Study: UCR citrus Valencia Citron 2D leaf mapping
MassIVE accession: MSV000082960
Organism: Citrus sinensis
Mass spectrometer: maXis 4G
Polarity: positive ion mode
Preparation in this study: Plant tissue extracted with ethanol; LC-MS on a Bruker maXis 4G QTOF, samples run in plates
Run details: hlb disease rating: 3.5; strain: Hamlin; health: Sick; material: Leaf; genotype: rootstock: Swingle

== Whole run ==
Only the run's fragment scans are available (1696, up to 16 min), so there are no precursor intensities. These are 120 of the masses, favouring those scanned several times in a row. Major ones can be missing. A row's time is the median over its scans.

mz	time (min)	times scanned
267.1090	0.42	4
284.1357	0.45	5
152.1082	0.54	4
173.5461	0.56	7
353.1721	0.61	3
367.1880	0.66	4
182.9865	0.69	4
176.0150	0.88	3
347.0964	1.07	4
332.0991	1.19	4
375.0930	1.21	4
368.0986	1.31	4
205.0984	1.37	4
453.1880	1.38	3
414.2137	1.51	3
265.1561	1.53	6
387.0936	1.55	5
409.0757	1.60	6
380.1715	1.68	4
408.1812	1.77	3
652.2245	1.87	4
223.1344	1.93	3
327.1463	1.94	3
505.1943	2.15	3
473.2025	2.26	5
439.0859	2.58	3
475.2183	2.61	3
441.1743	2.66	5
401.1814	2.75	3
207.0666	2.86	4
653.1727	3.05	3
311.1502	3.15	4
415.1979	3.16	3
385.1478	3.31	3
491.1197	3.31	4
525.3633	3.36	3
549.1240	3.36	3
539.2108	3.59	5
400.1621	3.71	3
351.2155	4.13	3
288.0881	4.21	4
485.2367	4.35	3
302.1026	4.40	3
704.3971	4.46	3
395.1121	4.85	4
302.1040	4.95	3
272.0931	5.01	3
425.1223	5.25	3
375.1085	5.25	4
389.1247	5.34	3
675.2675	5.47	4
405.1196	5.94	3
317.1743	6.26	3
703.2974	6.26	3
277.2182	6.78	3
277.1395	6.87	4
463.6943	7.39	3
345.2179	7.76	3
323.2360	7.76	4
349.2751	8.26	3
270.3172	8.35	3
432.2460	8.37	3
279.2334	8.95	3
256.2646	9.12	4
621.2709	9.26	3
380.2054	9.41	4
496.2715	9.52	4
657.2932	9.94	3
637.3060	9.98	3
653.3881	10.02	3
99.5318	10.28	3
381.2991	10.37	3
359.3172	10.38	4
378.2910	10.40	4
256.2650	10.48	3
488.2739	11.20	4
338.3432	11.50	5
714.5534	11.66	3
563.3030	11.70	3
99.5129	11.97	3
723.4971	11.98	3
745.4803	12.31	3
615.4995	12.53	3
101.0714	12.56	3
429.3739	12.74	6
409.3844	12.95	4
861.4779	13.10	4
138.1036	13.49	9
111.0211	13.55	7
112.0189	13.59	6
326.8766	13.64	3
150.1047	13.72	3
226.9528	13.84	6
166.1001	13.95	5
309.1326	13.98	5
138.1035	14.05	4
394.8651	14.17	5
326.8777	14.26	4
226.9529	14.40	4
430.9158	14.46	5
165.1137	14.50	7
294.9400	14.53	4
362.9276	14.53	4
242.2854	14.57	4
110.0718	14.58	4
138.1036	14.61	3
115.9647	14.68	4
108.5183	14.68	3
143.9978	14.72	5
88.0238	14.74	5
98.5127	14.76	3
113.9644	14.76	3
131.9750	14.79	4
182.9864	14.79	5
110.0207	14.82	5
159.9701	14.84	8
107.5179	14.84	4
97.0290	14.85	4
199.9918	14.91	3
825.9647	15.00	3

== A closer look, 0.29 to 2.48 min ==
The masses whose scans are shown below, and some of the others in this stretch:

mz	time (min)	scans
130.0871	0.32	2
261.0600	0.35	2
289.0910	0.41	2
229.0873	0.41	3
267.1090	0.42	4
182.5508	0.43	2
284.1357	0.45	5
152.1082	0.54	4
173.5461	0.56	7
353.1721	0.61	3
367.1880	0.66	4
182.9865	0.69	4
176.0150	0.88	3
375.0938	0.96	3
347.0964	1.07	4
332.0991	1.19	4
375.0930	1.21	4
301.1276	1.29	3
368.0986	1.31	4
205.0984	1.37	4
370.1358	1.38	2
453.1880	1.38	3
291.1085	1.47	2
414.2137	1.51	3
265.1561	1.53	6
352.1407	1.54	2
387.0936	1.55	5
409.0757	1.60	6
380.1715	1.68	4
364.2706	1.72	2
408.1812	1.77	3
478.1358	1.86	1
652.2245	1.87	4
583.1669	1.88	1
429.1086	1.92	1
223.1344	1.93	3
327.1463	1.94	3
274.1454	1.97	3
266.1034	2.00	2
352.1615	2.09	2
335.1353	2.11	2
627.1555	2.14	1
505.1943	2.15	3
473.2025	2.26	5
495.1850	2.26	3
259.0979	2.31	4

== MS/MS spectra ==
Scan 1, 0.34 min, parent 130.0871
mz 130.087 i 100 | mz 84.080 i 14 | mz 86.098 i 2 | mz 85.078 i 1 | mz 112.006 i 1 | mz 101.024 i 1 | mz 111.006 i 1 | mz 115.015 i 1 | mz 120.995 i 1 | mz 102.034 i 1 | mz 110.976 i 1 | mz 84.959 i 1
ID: C6H12NO2+; most likely C6H11NO2 as [M+H]+. No structure assigned. Estimated probability 0.74.
Peak assignments:
- 84.080: C5H10N+ (CH2O2 lost)
- 130.087: C6H12NO2+ precursor
Ranked candidates for C6H11NO2 [M+H]+:
- N-Methyl-L-proline, CN1CCCC1C(=O)O: 0.12
- not listed: 0.88

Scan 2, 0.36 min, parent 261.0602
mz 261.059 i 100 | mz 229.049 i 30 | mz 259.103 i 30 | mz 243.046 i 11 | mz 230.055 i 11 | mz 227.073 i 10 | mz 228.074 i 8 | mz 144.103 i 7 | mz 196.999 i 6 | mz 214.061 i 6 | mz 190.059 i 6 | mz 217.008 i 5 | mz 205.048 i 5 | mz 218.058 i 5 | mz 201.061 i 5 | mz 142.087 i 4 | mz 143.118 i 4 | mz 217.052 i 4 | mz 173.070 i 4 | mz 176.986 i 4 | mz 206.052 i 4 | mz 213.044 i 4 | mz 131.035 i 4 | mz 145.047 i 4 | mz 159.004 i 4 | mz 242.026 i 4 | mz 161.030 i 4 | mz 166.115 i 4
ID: Ion formula probably C8H14NaO8+. Another ion of the same compound would help confirm this.

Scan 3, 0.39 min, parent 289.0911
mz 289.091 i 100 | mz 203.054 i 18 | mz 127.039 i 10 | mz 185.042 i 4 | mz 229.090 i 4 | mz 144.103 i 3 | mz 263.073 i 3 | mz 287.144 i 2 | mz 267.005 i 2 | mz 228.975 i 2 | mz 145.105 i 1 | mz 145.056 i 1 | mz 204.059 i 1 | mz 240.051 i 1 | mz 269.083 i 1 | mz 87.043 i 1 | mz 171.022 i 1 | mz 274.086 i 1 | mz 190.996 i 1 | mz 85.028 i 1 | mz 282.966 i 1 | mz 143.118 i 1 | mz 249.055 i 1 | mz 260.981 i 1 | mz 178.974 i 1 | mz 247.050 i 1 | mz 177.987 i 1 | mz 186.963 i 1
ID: C10H18NaO8+; most likely C10H18O8 as [M+Na]+. No structure assigned. A better scan would help confirm this. Estimated probability 0.92.
Peak assignments:
- 85.028: C4H5O2+
- 87.043: C4H7O2+
- 127.039: C6H7O3+
- 185.042: C6H10NaO5+
- 229.090: C7H17O8+ (C3HNa lost)
- 263.073: C8H16NaO8+ (C2H2 lost)
- 289.091: C10H18NaO8+ precursor
Ranked candidates for C10H18O8 [M+Na]+:
- CC(C)(OC1OC(CO)C(O)C(O)C1O)C(=O)O: 0.45
- not listed: 0.55

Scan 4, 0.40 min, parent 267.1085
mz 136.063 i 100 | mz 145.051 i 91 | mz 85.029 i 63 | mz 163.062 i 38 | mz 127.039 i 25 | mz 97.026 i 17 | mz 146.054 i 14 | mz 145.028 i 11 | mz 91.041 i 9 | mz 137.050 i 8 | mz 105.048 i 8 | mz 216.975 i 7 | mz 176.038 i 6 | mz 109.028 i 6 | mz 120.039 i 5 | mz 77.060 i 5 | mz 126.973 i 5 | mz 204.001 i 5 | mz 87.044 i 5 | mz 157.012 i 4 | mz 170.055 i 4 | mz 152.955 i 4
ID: Comes out with scan 3, and the two masses fit one molecule, C10H18O8, as [M+Na]+ there and [M+H]+ here. That would make the ion C10H19O8+.

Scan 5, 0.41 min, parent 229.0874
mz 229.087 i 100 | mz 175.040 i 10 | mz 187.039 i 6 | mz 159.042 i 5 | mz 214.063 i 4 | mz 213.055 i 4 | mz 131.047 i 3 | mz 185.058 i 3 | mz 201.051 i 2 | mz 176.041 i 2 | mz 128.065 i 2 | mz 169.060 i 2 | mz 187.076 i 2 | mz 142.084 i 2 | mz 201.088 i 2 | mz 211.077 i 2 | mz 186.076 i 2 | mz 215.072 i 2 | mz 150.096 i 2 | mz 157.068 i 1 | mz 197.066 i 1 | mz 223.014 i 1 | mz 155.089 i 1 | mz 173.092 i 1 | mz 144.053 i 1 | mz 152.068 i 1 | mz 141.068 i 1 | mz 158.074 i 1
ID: The ion is C14H13O3+. A better scan would help confirm this.

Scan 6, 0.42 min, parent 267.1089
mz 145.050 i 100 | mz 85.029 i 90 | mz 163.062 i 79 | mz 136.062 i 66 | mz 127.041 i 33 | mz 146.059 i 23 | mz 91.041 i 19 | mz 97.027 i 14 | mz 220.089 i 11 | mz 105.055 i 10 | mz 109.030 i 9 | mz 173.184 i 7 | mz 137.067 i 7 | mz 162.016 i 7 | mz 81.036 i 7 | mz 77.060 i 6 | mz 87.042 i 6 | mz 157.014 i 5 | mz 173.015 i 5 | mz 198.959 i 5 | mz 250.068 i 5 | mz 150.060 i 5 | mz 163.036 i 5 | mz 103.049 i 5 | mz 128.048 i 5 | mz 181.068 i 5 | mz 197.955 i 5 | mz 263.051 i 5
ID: Elutes with scan 3, and together they fit one molecule, C10H18O8, as [M+Na]+ there and [M+H]+ here. So this ion is probably C10H19O8+.

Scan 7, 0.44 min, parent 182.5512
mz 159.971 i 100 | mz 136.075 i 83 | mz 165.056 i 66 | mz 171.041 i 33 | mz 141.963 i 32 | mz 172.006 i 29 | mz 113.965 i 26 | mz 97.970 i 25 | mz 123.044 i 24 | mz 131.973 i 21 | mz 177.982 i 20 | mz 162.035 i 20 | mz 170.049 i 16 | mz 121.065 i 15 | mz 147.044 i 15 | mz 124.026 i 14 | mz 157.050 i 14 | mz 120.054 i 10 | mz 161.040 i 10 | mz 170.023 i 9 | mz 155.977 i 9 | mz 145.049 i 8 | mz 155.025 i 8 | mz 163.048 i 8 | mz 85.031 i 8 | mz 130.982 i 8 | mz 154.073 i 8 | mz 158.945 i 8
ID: Likely inorganic or metal-containing ion. A better scan would help confirm this. Estimated probability 0.75.

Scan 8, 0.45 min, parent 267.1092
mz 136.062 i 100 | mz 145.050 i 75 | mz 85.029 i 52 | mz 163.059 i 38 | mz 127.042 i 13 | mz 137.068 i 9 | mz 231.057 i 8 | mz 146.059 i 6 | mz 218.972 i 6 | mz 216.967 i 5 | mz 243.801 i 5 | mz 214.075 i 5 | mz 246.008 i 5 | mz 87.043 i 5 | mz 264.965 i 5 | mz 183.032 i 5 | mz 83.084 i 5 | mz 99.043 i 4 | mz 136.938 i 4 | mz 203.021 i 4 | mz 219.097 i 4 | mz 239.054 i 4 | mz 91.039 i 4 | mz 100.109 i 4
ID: Elutes with scan 3, and the two masses fit one molecule, C10H18O8, as [M+Na]+ there and [M+H]+ here. The ion is then C10H19O8+.
Peak assignments:
- 85.029: C4H5O2+
- 87.043: C4H7O2+
- 91.039: C3H7O3+
- 99.043: C5H7O2+
- 145.050: C6H9O4+
- 163.059: C6H11O5+

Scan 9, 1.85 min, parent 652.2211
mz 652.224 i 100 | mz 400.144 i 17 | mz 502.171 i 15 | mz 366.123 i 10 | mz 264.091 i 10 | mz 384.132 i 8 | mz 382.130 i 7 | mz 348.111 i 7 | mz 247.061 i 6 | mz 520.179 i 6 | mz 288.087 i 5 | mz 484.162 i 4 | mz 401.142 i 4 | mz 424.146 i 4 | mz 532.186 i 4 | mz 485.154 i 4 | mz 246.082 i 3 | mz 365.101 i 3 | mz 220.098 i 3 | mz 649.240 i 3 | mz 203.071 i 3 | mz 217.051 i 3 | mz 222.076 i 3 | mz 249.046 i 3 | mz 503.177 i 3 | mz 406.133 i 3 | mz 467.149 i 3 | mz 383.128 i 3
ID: C30H38NO15+; most likely C30H37NO15 as [M+H]+. No structure assigned. Estimated probability 0.91.
Peak assignments:
- 203.071: C12H11O3+
- 220.098: C12H14NO3+
- 222.076: C11H12NO4+
- 246.082: C6H16NO9+
- 247.061: C13H11O5+
- 288.087: C15H14NO5+
- 348.111: C10H22NO12+
- 365.101: C21H17O6+
- 366.123: C10H24NO13+
- 382.130: C21H20NO6+
- 384.132: C17H22NO9+
- 400.144: C14H26NO12+
- 401.142: C18H25O10+
- 406.133: C16H24NO11+
- 424.146: C16H26NO12+
- 520.179: C25H30NO11+
- 652.224: C30H38NO15+ precursor

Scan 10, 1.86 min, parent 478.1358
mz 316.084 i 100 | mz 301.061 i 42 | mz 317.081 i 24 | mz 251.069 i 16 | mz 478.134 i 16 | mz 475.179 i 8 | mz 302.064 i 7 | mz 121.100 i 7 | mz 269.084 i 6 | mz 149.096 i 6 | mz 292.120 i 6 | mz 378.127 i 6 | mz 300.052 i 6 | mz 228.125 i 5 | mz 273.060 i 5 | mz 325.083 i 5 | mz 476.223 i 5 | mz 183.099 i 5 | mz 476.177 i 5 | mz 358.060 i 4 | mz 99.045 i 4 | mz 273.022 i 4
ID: Ion formula probably C22H24NO11+. Estimated probability 0.58.
Peak assignments:
- 99.045: C5H7O2+
- 121.100: C9H13+
- 149.096: C10H13O+
- 251.069: C16H11O3+
- 273.022: C10H9O9+
- 273.060: C11H13O8+
- 292.120: C15H18NO5+
- 300.052: C15H10NO6+
- 316.084: C16H14NO6+
- 317.081: C20H13O4+
- 478.134: C22H24NO11+ precursor

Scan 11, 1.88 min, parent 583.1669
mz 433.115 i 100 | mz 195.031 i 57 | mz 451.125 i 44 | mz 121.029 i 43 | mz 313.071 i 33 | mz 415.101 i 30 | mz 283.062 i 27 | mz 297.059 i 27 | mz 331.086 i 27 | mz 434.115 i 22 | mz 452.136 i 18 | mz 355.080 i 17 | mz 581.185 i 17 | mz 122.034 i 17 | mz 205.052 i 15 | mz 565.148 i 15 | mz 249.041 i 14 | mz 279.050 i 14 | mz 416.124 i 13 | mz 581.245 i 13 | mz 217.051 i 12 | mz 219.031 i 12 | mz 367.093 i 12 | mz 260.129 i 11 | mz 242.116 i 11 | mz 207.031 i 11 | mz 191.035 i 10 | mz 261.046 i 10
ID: The ion is C26H31O15+. Estimated probability 0.90.
Peak assignments:
- 121.029: C7H5O2+
- 191.035: C10H7O4+
- 217.051: C12H9O4+
- 249.041: C12H9O6+
- 261.046: C6H13O11+
- 279.050: C13H11O7+
- 283.062: C16H11O5+
- 297.059: C13H13O8+
- 313.071: C17H13O6+
- 331.086: C10H19O12+
- 355.080: C19H15O7+
- 415.101: C21H19O9+
- 451.125: C21H23O11+

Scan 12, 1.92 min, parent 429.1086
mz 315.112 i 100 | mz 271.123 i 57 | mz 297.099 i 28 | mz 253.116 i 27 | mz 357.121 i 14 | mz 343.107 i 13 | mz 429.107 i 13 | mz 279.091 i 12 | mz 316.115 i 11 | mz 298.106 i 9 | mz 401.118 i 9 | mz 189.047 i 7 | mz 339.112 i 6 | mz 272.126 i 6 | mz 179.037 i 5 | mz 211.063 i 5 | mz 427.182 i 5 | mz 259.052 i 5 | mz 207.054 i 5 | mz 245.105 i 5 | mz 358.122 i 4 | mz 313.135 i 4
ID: Precursor loses C3H2O3 to 343.107. Formula candidates: C16H21N4O8S+ 0.10; C21H21N2O6S+ 0.10.

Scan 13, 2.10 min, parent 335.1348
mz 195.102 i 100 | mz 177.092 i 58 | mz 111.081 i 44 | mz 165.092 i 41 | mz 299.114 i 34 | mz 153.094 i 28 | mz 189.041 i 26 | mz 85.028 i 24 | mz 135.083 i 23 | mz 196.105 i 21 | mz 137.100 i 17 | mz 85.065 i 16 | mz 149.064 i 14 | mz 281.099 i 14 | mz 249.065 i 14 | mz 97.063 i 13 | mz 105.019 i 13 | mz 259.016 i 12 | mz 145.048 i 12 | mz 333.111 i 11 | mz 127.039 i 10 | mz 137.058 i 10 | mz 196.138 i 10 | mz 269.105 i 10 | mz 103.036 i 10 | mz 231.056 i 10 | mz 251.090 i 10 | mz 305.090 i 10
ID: The ion is C14H23O9+. Another ion of the same compound would help confirm this. Estimated probability 0.93.
Peak assignments:
- 85.028: C4H5O2+
- 85.065: C5H9O+
- 97.063: C6H9O+
- 105.019: C3H5O4+
- 111.081: C7H11O+
- 127.039: C6H7O3+
- 145.048: C6H9O4+
- 165.092: C10H13O2+
- 177.092: C11H13O2+
- 189.041: C7H9O6+
- 195.102: C11H15O3+
- 251.090: C13H15O5+
- 299.114: C14H19O7+ (2 H2O lost)

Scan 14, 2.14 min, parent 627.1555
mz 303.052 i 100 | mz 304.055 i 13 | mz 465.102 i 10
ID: C27H31O17+; most likely C27H30O17 as [M+H]+. No structure assigned. Estimated probability 0.93. Class: Flavonoids.
Peak assignments:
- 303.052: C15H11O7+
- 465.102: C21H21O12+
Ranked candidates for C27H30O17 [M+H]+:
- q-Gal-glu, O=c1c(OC2OC(CO)C(O)C(O)C2O)c(-c2ccc(O)c(O)c2)oc2cc(OC3OC(CO)C(O)C(O)C3O)cc(O)c12: 0.24
- Quercetin 3-gentiobioside, O=c1c(OC2OC(COC3OC(CO)C(O)C(O)C3O)C(O)C(O)C2O)c(-c2ccc(O)c(O)c2)oc2cc(O)cc(O)c12: 0.07
- Quercetin 3-O-sophoroside, O=c1c(OC2OC(CO)C(O)C(O)C2OC2OC(CO)C(O)C(O)C2O)c(-c2ccc(O)c(O)c2)oc2cc(O)cc(O)c12: 0.07
- Quercetin-3,4'-O-di-beta-glucoside, O=c1c(OC2OC(CO)C(O)C(O)C2O)c(-c2ccc(OC3OC(CO)C(O)C(O)C3O)c(O)c2)oc2cc(O)cc(O)c12: 0.04
- Quercetin 3-beta-laminaribioside, O=c1c(OC2OC(CO)C(O)C(OC3OC(CO)C(O)C(O)C3O)C2O)c(-c2ccc(O)c(O)c2)oc2cc(O)cc(O)c12: 0.04
- not listed: 0.54

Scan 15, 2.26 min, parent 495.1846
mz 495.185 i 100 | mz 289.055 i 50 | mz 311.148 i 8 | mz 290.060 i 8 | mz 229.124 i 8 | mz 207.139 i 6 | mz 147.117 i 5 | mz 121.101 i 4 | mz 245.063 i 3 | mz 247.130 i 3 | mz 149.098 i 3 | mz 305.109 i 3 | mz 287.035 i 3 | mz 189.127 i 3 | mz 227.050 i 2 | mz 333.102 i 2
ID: C22H32NaO11+; most likely C22H32O11 as [M+Na]+. No structure assigned. Estimated probability 0.96.
Peak assignments:
- 121.101: C9H13+
- 147.117: C11H15+
- 189.127: C13H17O+
- 207.139: C13H19O2+
- 245.063: C8H14NaO7+
- 247.130: C13H20NaO3+
- 287.035: C9H12NaO9+
- 305.109: C9H21O11+
- 495.185: C22H32NaO11+ precursor

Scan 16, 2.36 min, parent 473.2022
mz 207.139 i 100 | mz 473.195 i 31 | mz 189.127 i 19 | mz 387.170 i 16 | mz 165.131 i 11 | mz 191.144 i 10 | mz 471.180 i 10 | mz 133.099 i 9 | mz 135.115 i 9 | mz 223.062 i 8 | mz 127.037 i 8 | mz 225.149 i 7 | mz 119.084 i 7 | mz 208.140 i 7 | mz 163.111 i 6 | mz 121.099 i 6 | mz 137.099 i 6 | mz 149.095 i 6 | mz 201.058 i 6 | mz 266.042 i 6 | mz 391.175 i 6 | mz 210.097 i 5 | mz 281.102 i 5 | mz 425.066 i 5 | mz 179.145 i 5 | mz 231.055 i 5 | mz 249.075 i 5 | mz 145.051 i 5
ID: Elutes with scan 15, and the two masses fit one molecule, C22H32O11, as [M+Na]+ there and [M+H]+ here. That would make the ion C22H33O11+.
Peak assignments:
- 119.084: C9H11+
- 149.095: C10H13O+
- 163.111: C11H15O+
- 189.127: C13H17O+
- 191.144: C13H19O+
- 207.139: C13H19O2+
- 225.149: C13H21O3+
- 249.075: C13H13O5+
- 281.102: C14H17O6+
- 391.175: C21H27O7+

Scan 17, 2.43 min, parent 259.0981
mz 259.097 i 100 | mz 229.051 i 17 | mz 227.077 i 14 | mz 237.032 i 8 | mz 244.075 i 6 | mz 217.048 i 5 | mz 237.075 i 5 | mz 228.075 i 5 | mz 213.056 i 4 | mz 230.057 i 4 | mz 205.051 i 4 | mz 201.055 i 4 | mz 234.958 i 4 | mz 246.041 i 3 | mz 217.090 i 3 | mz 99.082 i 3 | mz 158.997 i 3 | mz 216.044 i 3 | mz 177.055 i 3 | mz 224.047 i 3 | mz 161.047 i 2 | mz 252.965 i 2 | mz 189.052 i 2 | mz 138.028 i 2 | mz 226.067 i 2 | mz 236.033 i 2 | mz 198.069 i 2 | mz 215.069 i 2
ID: Ion formula probably C15H15O4+.

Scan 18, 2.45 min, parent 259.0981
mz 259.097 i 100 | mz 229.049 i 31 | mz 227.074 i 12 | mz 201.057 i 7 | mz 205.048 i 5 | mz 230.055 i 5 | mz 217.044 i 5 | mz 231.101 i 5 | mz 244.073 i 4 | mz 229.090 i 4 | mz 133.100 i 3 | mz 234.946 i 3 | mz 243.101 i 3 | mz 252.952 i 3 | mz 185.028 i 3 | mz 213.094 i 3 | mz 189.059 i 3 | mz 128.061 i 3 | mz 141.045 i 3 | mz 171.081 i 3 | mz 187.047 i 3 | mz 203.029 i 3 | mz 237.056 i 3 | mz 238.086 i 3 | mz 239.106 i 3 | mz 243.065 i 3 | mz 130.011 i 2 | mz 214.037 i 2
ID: Tentatively Xanthoxyletin, COc1c2c(cc3oc(=O)ccc13)OC(C)(C)C=C2 or a related isomer (C15H14O4, [M+H]+). Estimated probability 0.56.
Peak assignments:
- 171.081: C12H11O+ (C3H4O3 lost)
- 205.048: C11H9O4+ (C4H6 lost)
- 229.049: C13H9O4+ (C2H6 lost)
- 231.101: C14H15O3+ (CO lost)
- 243.065: C14H11O4+ (CH4 lost)
- 259.097: C15H15O4+ precursor
Ranked candidates for C15H14O4 [M+H]+:
- Xanthoxyletin, COc1c2c(cc3oc(=O)ccc13)OC(C)(C)C=C2: 0.11
- 4-methoxy-8,8-dimethylpyrano[2,3-f]chromen-2-one, COc1cc(=O)oc2c3c(ccc12)OC(C)(C)C=C3: 0.10
- 5-Methoxyseselin, COc1cc2c(c3oc(=O)ccc13)C=CC(C)(C)O2: 0.05
- Alloxanthoxyletin, COc1cc2oc(=O)ccc2c2c1C=CC(C)(C)O2: 0.04
- not listed: 0.70

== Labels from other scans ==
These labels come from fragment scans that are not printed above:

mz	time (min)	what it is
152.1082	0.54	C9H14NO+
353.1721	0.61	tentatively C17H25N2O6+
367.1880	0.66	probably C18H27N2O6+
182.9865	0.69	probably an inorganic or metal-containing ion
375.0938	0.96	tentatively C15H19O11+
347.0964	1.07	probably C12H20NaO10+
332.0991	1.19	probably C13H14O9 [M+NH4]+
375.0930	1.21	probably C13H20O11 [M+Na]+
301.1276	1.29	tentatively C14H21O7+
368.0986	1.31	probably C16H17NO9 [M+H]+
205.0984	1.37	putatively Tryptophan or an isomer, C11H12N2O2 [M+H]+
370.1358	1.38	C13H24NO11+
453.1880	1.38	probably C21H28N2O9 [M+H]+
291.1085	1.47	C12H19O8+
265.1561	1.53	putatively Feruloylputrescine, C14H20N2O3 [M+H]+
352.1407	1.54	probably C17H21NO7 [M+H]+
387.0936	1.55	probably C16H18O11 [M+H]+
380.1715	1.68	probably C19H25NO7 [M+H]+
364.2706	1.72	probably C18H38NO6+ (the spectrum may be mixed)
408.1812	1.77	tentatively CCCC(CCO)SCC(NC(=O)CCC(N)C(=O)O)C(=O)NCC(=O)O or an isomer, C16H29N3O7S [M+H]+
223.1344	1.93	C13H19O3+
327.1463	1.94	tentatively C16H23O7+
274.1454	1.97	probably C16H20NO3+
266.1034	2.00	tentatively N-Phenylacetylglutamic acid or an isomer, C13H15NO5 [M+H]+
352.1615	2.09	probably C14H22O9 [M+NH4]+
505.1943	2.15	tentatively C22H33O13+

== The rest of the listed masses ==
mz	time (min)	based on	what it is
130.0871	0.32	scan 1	probably C6H11NO2 [M+H]+
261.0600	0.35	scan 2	tentatively C8H14NaO8+
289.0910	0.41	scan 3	probably C10H18O8 [M+Na]+
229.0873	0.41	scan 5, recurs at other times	probably C14H13O3+ (perhaps background, or a peak's tail)
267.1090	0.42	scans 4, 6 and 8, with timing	probably [M+H]+ of the molecule that gives 289.0910 (C10H18O8)
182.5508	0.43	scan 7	probably an inorganic or metal-containing ion
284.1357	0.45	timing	probably [M+NH4]+ of the molecule that gives 289.0910 (C10H18O8)
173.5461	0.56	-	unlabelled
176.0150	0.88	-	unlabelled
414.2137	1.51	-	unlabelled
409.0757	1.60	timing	probably [M+Na]+ of the molecule that gives 387.0936 (C16H18O11)
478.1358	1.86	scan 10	tentatively C22H24NO11+
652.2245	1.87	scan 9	probably C30H37NO15 [M+H]+
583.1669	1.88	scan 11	C26H31O15+
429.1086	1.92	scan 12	unlabelled
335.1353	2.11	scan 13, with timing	probably [M+H]+ of the molecule that gives 352.1615 (C14H22O9)
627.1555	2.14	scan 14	probably C27H30O17 [M+H]+
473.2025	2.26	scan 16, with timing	probably [M+H]+ of the molecule that gives 495.1850 (C22H32O11)
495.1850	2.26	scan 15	probably C22H32O11 [M+Na]+
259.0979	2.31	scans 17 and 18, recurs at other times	tentatively Xanthoxyletin or an isomer, C15H14O4 [M+H]+ (perhaps background, or a peak's tail)

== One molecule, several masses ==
- At 0.41 min, 3 masses probably come from one molecule, C10H18O8: 289.0910 [M+Na]+, 267.1090 [M+H]+ and 284.1357 [M+NH4]+.
- At 1.55 min, 2 masses probably come from one molecule, C16H18O11: 387.0936 [M+H]+ and 409.0757 [M+Na]+.
- At 2.09 min, 2 masses probably come from one molecule, C14H22O9: 352.1615 [M+NH4]+ and 335.1353 [M+H]+.
- At 2.26 min, 2 masses probably come from one molecule, C22H32O11: 495.1850 [M+Na]+ and 473.2025 [M+H]+.